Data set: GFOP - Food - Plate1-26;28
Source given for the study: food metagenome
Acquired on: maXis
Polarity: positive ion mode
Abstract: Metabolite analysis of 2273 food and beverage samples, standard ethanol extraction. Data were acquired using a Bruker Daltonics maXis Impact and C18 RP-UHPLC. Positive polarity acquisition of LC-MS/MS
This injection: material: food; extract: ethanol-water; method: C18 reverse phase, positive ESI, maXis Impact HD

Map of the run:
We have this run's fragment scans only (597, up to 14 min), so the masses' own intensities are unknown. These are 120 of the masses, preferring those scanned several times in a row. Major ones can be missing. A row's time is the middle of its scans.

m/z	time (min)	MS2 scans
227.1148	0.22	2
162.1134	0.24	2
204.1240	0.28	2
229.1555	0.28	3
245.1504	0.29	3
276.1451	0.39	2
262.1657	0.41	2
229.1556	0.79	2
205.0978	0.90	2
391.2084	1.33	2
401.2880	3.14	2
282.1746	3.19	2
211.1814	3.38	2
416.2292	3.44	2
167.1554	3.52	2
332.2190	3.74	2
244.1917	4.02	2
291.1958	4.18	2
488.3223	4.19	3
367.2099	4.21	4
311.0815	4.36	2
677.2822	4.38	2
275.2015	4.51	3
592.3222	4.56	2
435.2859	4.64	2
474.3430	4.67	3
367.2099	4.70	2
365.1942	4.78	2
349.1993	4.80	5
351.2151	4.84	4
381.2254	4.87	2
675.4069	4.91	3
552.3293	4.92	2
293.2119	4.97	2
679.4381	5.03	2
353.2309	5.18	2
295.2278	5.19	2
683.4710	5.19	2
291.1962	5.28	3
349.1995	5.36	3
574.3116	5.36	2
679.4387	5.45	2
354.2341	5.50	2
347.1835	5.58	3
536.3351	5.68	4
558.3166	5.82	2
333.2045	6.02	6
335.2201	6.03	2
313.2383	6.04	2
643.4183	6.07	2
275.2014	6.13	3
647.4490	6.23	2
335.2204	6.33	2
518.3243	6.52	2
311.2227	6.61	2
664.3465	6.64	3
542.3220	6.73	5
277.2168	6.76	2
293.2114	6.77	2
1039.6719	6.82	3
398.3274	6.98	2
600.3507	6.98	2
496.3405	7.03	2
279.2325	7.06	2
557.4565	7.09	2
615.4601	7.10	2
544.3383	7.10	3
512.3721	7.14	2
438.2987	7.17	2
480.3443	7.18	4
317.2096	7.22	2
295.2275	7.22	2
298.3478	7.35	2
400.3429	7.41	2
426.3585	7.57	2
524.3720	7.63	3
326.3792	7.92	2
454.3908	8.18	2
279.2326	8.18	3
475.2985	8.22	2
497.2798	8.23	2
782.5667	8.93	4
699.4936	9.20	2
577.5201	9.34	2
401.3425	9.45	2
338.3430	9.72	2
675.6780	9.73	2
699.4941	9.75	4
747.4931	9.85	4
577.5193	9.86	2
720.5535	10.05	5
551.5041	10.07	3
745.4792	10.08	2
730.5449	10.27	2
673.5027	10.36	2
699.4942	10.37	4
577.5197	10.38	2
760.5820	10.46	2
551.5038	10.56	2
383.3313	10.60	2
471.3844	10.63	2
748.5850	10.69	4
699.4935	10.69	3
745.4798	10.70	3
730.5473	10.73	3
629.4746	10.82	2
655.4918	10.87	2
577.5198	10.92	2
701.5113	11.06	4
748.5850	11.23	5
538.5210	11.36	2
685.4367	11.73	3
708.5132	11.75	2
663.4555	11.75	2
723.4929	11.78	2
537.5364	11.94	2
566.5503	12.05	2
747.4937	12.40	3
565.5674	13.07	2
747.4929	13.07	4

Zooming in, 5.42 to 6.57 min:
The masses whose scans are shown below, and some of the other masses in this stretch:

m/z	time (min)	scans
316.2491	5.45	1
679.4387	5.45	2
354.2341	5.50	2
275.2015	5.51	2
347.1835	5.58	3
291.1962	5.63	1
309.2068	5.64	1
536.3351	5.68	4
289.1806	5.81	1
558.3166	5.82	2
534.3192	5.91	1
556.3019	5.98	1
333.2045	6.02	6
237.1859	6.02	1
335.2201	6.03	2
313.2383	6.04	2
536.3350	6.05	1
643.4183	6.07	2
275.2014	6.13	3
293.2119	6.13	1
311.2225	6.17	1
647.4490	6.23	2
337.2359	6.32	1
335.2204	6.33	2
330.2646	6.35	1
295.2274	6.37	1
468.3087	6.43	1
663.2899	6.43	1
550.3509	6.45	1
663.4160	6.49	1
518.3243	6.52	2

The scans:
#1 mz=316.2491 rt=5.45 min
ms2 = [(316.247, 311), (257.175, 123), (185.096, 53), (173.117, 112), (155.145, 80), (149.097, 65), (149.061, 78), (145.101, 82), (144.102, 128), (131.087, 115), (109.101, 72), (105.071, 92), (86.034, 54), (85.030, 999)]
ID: acylcarnitine; CAR 10:0; C17H33NO4; [M+H]+.
Annotated peaks:
- 85.030 C4H5O2+
- 105.071 C8H9+
- 131.087 C10H11+
- 144.102 C7H14NO2+
- 149.061 C9H9O2+
- 149.097 C10H13O+
- 155.145 C10H19O+
- 257.175 C14H25O4+ (C3H9N lost)
- 316.247 precursor

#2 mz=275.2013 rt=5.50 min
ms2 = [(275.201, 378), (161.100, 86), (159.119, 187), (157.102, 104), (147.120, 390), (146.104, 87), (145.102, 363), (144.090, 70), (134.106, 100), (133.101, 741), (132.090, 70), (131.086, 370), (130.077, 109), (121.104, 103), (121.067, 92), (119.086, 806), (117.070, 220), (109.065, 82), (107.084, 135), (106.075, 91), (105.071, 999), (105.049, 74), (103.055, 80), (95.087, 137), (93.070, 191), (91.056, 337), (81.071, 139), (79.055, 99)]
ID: Ion formula C18H27O2+; adduct and structure open. Confidence 1.00. Class: Fatty Acyls.
Annotated peaks:
- 79.055 C6H7+
- 81.071 C6H9+
- 93.070 C7H9+
- 103.055 C8H7+
- 105.071 C8H9+
- 109.065 C7H9O+
- 117.070 C9H9+
- 119.086 C9H11+
- 131.086 C10H11+
- 133.101 C10H13+
- 145.102 C11H13+
- 157.102 C12H13+
- 159.119 C12H15+
- 275.201 precursor

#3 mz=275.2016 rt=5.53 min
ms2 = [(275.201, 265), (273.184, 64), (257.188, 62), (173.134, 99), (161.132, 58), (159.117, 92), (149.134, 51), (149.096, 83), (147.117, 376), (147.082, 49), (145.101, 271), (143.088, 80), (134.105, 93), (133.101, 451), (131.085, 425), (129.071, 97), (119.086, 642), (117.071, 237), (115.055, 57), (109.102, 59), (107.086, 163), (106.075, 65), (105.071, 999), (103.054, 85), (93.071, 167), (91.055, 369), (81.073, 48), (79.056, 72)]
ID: Ion formula C18H27O2+; adduct and structure open. Confidence 1.00. Class: Fatty Acyls.
Annotated peaks:
- 91.055 C7H7+
- 93.071 C7H9+
- 103.054 C8H7+
- 105.071 C8H9+
- 107.086 C8H11+
- 109.102 C8H13+
- 115.055 C9H7+
- 117.071 C9H9+
- 119.086 C9H11+
- 129.071 C10H9+
- 131.085 C10H11+
- 145.101 C11H13+
- 147.082 C10H11O+
- 147.117 C11H15+
- 149.134 C11H17+
- 159.117 C12H15+
- 173.134 C13H17+
- 275.201 precursor

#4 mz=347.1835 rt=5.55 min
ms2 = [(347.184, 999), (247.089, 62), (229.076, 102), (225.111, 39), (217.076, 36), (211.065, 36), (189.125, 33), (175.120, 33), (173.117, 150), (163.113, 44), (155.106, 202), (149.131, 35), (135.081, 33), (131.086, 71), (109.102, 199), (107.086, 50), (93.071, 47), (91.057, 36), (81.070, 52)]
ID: Ion formula probably C18H28NaO5+. This ion alone may not settle the call. Confidence 0.70.
Annotated peaks:
- 81.070 C6H9+
- 93.071 C7H9+
- 107.086 C8H11+
- 109.102 C8H13+
- 131.086 C10H11+
- 135.081 C9H11O+
- 155.106 C7H16NaO2+
- 163.113 C11H15O+
- 225.111 C10H18NaO4+
- 347.184 precursor

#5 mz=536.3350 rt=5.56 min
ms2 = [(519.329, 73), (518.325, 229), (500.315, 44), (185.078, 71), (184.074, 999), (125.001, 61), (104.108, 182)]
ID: C26H51NO8P+; most likely C26H50NO8P as [M+H]+. No structure assigned. Confidence 0.80. Class: Glycerophospholipids.
Annotated peaks:
- 104.108 C5H14NO+
- 125.001 C2H6O4P+
- 184.074 C5H15NO4P+
- 500.315 C26H47NO6P+ (2 H2O lost)
- 518.325 C26H49NO7P+ (H2O lost)

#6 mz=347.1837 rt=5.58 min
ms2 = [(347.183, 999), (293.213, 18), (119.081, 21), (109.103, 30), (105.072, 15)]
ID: Ion formula probably C18H28NaO5+.

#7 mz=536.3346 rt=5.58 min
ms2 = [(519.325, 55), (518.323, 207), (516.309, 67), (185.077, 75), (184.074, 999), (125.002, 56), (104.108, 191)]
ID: C26H51NO8P+; most likely C26H50NO8P as [M+H]+. No structure assigned. Confidence 0.79. Class: Glycerophospholipids.
Annotated peaks:
- 104.108 C5H14NO+
- 184.074 C5H15NO4P+

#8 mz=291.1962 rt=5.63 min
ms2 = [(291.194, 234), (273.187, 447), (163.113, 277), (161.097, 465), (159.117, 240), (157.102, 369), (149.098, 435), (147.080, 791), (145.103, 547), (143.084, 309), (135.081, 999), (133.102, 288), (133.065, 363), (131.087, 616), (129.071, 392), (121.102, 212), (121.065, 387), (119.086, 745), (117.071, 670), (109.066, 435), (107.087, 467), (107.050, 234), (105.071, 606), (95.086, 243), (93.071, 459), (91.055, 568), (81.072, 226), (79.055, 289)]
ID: Ion formula C18H27O3+; adduct and structure open. Confidence 1.00.
Annotated peaks:
- 79.055 C6H7+
- 91.055 C7H7+
- 93.071 C7H9+
- 95.086 C7H11+
- 105.071 C8H9+
- 107.050 C7H7O+
- 107.087 C8H11+
- 109.066 C7H9O+
- 117.071 C9H9+
- 119.086 C9H11+
- 121.065 C8H9O+
- 121.102 C9H13+
- 129.071 C10H9+
- 131.087 C10H11+
- 133.065 C9H9O+
- 133.102 C10H13+
- 135.081 C9H11O+
- 145.103 C11H13+
- 157.102 C12H13+
- 161.097 C11H13O+
- 163.113 C11H15O+
- 273.187 C18H25O2+ (H2O lost)
- 291.194 precursor

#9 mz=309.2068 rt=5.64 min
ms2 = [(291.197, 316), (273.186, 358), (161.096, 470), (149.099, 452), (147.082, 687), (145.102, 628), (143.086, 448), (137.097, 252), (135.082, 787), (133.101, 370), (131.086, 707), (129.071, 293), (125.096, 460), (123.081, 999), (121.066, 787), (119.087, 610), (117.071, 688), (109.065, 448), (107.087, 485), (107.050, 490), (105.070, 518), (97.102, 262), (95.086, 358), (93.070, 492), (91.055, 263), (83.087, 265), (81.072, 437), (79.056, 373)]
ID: Ion formula C18H29O4+; adduct and structure open. Confidence 0.99.
Ranked candidates for C18H28O4 [M+H]+:
- CCC(O)C=CC1=C(CCCCCCCC(=O)O)CCC1=O, p=0.06
- CCC(O)C=CC1C=CC(=O)C1CCCCCCCC(=O)O, p=0.05
- other, p=0.89
Annotated peaks:
- 83.087 C6H11+
- 91.055 C7H7+
- 93.070 C7H9+
- 95.086 C7H11+
- 97.102 C7H13+
- 105.070 C8H9+
- 107.050 C7H7O+
- 107.087 C8H11+
- 109.065 C7H9O+
- 117.071 C9H9+
- 119.087 C9H11+
- 121.066 C8H9O+
- 123.081 C8H11O+
- 125.096 C8H13O+
- 129.071 C10H9+
- 131.086 C10H11+
- 137.097 C9H13O+
- 143.086 C11H11+
- 145.102 C11H13+
- 147.082 C10H11O+
- 273.186 C18H25O2+ (2 H2O lost)
- 291.197 C18H27O3+ (H2O lost)

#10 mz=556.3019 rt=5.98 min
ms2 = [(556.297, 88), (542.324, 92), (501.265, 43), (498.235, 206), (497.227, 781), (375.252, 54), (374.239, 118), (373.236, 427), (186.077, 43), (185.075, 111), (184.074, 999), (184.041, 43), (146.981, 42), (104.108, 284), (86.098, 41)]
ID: Ion formula C26H48NNaO8P+; adduct and structure open. Confidence 0.98. Class: Glycerophospholipids.
Annotated peaks:
- 104.108 C5H14NO+
- 184.041 C11H6NO2+
- 375.252 C21H36NaO4+
- 501.265 C25H42O8P+

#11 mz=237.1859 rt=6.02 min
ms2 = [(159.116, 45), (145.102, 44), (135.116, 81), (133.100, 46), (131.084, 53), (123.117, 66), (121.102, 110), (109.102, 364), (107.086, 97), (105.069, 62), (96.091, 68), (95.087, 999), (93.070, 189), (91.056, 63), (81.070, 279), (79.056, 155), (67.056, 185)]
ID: Ion formula C15H25O2+; adduct and structure open. Confidence 1.00.
Annotated peaks:
- 67.056 C5H7+
- 81.070 C6H9+
- 91.056 C7H7+
- 93.070 C7H9+
- 95.087 C7H11+
- 107.086 C8H11+
- 109.102 C8H13+
- 121.102 C9H13+
- 123.117 C9H15+

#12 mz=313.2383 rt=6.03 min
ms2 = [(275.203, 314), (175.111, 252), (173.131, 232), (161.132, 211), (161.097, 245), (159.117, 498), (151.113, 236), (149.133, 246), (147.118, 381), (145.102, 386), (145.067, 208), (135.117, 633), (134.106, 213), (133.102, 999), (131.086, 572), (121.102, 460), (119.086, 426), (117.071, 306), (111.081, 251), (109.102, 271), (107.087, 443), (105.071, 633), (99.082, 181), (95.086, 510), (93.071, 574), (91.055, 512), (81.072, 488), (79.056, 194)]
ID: Ion formula C18H33O4+; adduct and structure open. Confidence 1.00.
Annotated peaks:
- 91.055 C7H7+
- 93.071 C7H9+
- 95.086 C7H11+
- 105.071 C8H9+
- 107.087 C8H11+
- 109.102 C8H13+
- 111.081 C7H11O+
- 117.071 C9H9+
- 119.086 C9H11+
- 121.102 C9H13+
- 131.086 C10H11+
- 133.102 C10H13+
- 135.117 C10H15+
- 145.102 C11H13+
- 147.118 C11H15+
- 149.133 C11H17+
- 151.113 C10H15O+
- 161.097 C11H13O+

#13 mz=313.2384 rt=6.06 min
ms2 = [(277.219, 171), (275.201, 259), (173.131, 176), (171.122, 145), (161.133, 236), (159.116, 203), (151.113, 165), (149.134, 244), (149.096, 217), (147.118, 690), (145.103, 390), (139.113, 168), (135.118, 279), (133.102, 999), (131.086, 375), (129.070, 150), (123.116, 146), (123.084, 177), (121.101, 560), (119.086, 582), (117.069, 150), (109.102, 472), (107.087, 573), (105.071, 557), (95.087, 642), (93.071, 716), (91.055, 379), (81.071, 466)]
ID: Ion formula C18H33O4+; adduct and structure open. Confidence 1.00.
Annotated peaks:
- 81.071 C6H9+
- 91.055 C7H7+
- 95.087 C7H11+
- 105.071 C8H9+
- 109.102 C8H13+
- 119.086 C9H11+
- 121.101 C9H13+
- 129.070 C10H9+
- 131.086 C10H11+
- 133.102 C10H13+
- 135.118 C10H15+
- 139.113 C9H15O+
- 145.103 C11H13+
- 147.118 C11H15+
- 149.134 C11H17+
- 151.113 C10H15O+
- 161.133 C12H17+
- 277.219 C18H29O2+ (2 H2O lost)

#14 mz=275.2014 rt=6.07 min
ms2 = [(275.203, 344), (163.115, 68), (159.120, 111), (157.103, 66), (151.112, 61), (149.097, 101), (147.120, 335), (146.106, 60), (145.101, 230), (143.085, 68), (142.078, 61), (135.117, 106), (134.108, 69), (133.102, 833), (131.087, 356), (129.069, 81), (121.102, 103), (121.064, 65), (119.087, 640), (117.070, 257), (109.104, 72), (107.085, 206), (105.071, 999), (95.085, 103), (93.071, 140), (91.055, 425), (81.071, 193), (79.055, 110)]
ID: Ion formula C18H27O2+; adduct and structure open. This ion alone may not settle the call. Confidence 0.98.
Annotated peaks:
- 79.055 C6H7+
- 81.071 C6H9+
- 91.055 C7H7+
- 105.071 C8H9+
- 107.085 C8H11+
- 117.070 C9H9+
- 119.087 C9H11+
- 121.102 C9H13+
- 131.087 C10H11+
- 133.102 C10H13+
- 135.117 C10H15+
- 143.085 C11H11+
- 145.101 C11H13+
- 149.097 C10H13O+
- 151.112 C10H15O+
- 157.103 C12H13+
- 275.203 precursor

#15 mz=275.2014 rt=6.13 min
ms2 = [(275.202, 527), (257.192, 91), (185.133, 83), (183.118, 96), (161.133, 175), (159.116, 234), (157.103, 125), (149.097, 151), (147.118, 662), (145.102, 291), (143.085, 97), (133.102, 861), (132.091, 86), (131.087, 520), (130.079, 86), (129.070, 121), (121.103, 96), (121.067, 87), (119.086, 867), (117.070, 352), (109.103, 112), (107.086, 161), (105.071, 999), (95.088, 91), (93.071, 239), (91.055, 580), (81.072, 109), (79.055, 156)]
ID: Ion formula C18H27O2+; adduct and structure open. Confidence 1.00. Class: Fatty Acyls.
Annotated peaks:
- 79.055 C6H7+
- 91.055 C7H7+
- 93.071 C7H9+
- 105.071 C8H9+
- 107.086 C8H11+
- 117.070 C9H9+
- 119.086 C9H11+
- 121.103 C9H13+
- 129.070 C10H9+
- 131.087 C10H11+
- 133.102 C10H13+
- 145.102 C11H13+
- 147.118 C11H15+
- 149.097 C10H13O+
- 157.103 C12H13+
- 161.133 C12H17+
- 185.133 C14H17+ (C4H10O2 lost)
- 257.192 C18H25O+ (H2O lost)
- 275.202 precursor

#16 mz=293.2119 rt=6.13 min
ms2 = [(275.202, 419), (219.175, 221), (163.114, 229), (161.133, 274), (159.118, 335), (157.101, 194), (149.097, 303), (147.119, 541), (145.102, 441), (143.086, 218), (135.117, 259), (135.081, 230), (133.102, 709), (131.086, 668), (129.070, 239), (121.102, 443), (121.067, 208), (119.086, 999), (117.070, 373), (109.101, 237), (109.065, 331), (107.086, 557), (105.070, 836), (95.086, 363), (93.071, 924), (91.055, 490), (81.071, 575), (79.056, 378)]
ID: C18H29O3+; most likely C18H28O3 as [M+H]+. No structure assigned. Confidence 0.76.
Annotated peaks:
- 79.056 C6H7+
- 81.071 C6H9+
- 91.055 C7H7+
- 93.071 C7H9+
- 95.086 C7H11+
- 105.070 C8H9+
- 107.086 C8H11+
- 109.065 C7H9O+
- 109.101 C8H13+
- 117.070 C9H9+
- 119.086 C9H11+
- 121.102 C9H13+
- 131.086 C10H11+
- 133.102 C10H13+
- 135.081 C9H11O+
- 135.117 C10H15+
- 143.086 C11H11+
- 145.102 C11H13+
- 149.097 C10H13O+
- 159.118 C12H15+
- 161.133 C12H17+
- 219.175 C15H23O+ (C3H6O2 lost)
- 275.202 C18H27O2+ (H2O lost)

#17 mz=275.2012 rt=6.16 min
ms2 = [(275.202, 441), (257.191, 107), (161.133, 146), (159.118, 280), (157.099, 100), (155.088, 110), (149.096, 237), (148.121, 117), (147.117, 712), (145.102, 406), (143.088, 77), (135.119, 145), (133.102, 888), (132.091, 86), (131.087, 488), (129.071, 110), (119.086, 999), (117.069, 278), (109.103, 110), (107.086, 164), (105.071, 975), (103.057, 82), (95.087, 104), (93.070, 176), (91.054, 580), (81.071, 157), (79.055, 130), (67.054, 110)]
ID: Appears at about the same time as scan 16, and the two masses fit one molecule, C18H28O3, as [M+H]+ there and [M+H-H2O]+ here. So this ion is probably C18H27O2+.
Annotated peaks:
- 67.054 C5H7+
- 79.055 C6H7+
- 81.071 C6H9+
- 91.054 C7H7+
- 93.070 C7H9+
- 95.087 C7H11+
- 105.071 C8H9+
- 107.086 C8H11+
- 119.086 C9H11+
- 129.071 C10H9+
- 131.087 C10H11+
- 133.102 C10H13+
- 145.102 C11H13+
- 147.117 C11H15+
- 149.096 C10H13O+
- 159.118 C12H15+
- 161.133 C12H17+
- 257.191 C18H25O+ (H2O lost)
- 275.202 precursor

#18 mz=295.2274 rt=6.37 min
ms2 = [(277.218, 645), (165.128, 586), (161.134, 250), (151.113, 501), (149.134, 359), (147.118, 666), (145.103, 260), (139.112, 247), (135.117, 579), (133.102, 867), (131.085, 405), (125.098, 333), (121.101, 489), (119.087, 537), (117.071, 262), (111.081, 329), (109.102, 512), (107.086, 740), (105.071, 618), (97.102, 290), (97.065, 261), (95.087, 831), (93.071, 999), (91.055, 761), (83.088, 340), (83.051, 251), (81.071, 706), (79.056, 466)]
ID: Ion formula C18H31O3+; adduct and structure open. Confidence 1.00.
Annotated peaks:
- 79.056 C6H7+
- 81.071 C6H9+
- 83.051 C5H7O+
- 91.055 C7H7+
- 93.071 C7H9+
- 95.087 C7H11+
- 97.065 C6H9O+
- 97.102 C7H13+
- 105.071 C8H9+
- 107.086 C8H11+
- 109.102 C8H13+
- 111.081 C7H11O+
- 117.071 C9H9+
- 119.087 C9H11+
- 121.101 C9H13+
- 131.085 C10H11+
- 133.102 C10H13+
- 135.117 C10H15+
- 139.112 C9H15O+
- 145.103 C11H13+
- 147.118 C11H15+
- 149.134 C11H17+
- 151.113 C10H15O+
- 161.134 C12H17+
- 165.128 C11H17O+
- 277.218 C18H29O2+ (H2O lost)

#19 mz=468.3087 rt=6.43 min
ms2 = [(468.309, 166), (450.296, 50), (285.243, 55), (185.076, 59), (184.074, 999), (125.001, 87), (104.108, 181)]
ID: Level 3: LPC 14:0 | C22H46NO7P | [M+H]+.
Annotated peaks:
- 104.108 C5H14NO+
- 125.001 C2H6O4P+
- 184.074 C5H15NO4P+
- 285.243 C17H33O3+
- 468.309 precursor

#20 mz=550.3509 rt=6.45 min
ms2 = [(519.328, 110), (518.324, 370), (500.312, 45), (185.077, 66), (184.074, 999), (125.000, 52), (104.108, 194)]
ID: Ion formula C27H53NO8P+; adduct and structure open. Confidence 0.99. Class: Glycerophospholipids.
Annotated peaks:
- 104.108 C5H14NO+
- 125.000 C2H6O4P+
- 184.074 C5H15NO4P+

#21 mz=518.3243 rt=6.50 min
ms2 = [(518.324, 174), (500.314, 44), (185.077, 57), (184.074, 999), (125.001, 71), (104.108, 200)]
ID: Lipid: LPC 18:3 (C26H48NO7P, [M+H]+). The chain is known only by its carbons and double bonds.
Annotated peaks:
- 104.108 C5H14NO+
- 125.001 C2H6O4P+
- 184.074 C5H15NO4P+
- 518.324 precursor

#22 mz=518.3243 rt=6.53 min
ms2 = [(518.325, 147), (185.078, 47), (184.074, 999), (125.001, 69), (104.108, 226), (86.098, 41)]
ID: Level 3: LPC 18:3 | C26H48NO7P | [M+H]+. The chain is known only by its carbons and double bonds.
Annotated peaks:
- 86.098 C5H12N+
- 104.108 C5H14NO+
- 125.001 C2H6O4P+
- 184.074 C5H15NO4P+
- 518.325 precursor

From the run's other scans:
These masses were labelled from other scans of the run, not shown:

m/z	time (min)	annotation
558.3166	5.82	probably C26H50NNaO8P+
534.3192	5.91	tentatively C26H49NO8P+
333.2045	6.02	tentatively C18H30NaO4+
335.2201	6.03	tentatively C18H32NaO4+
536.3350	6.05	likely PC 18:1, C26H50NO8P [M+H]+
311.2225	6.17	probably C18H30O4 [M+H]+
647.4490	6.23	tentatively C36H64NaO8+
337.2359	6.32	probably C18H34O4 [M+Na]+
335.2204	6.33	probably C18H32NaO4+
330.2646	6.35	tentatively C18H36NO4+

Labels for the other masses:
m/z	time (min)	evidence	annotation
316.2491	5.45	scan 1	CAR 10:0, C17H33NO4 [M+H]+
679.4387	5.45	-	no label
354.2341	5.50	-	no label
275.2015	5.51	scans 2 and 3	C18H27O2+
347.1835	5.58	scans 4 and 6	tentatively C18H28NaO5+
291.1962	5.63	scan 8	C18H27O3+
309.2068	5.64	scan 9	C18H29O4+
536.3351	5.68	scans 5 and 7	probably C26H50NO8P [M+H]+
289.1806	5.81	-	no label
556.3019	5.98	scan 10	C26H48NNaO8P+
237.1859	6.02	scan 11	C15H25O2+
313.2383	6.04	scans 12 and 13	C18H33O4+
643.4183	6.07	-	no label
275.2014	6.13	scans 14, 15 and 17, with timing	probably [M+H-2H2O]+ of the molecule that gives 311.2225 (C18H30O4)
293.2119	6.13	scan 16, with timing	probably [M+H-H2O]+ of the molecule that gives 311.2225 (C18H30O4)
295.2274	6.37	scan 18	C18H31O3+
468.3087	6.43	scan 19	LPC 14:0, C22H46NO7P [M+H]+
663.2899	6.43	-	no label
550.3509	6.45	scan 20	C27H53NO8P+
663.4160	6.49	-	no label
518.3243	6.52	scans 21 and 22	LPC 18:3, C26H48NO7P [M+H]+

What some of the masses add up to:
- At 6.17 min, 3 masses probably come from one molecule, C18H30O4: 311.2225 [M+H]+, 293.2119 [M+H-H2O]+ and 275.2014 [M+H-2H2O]+.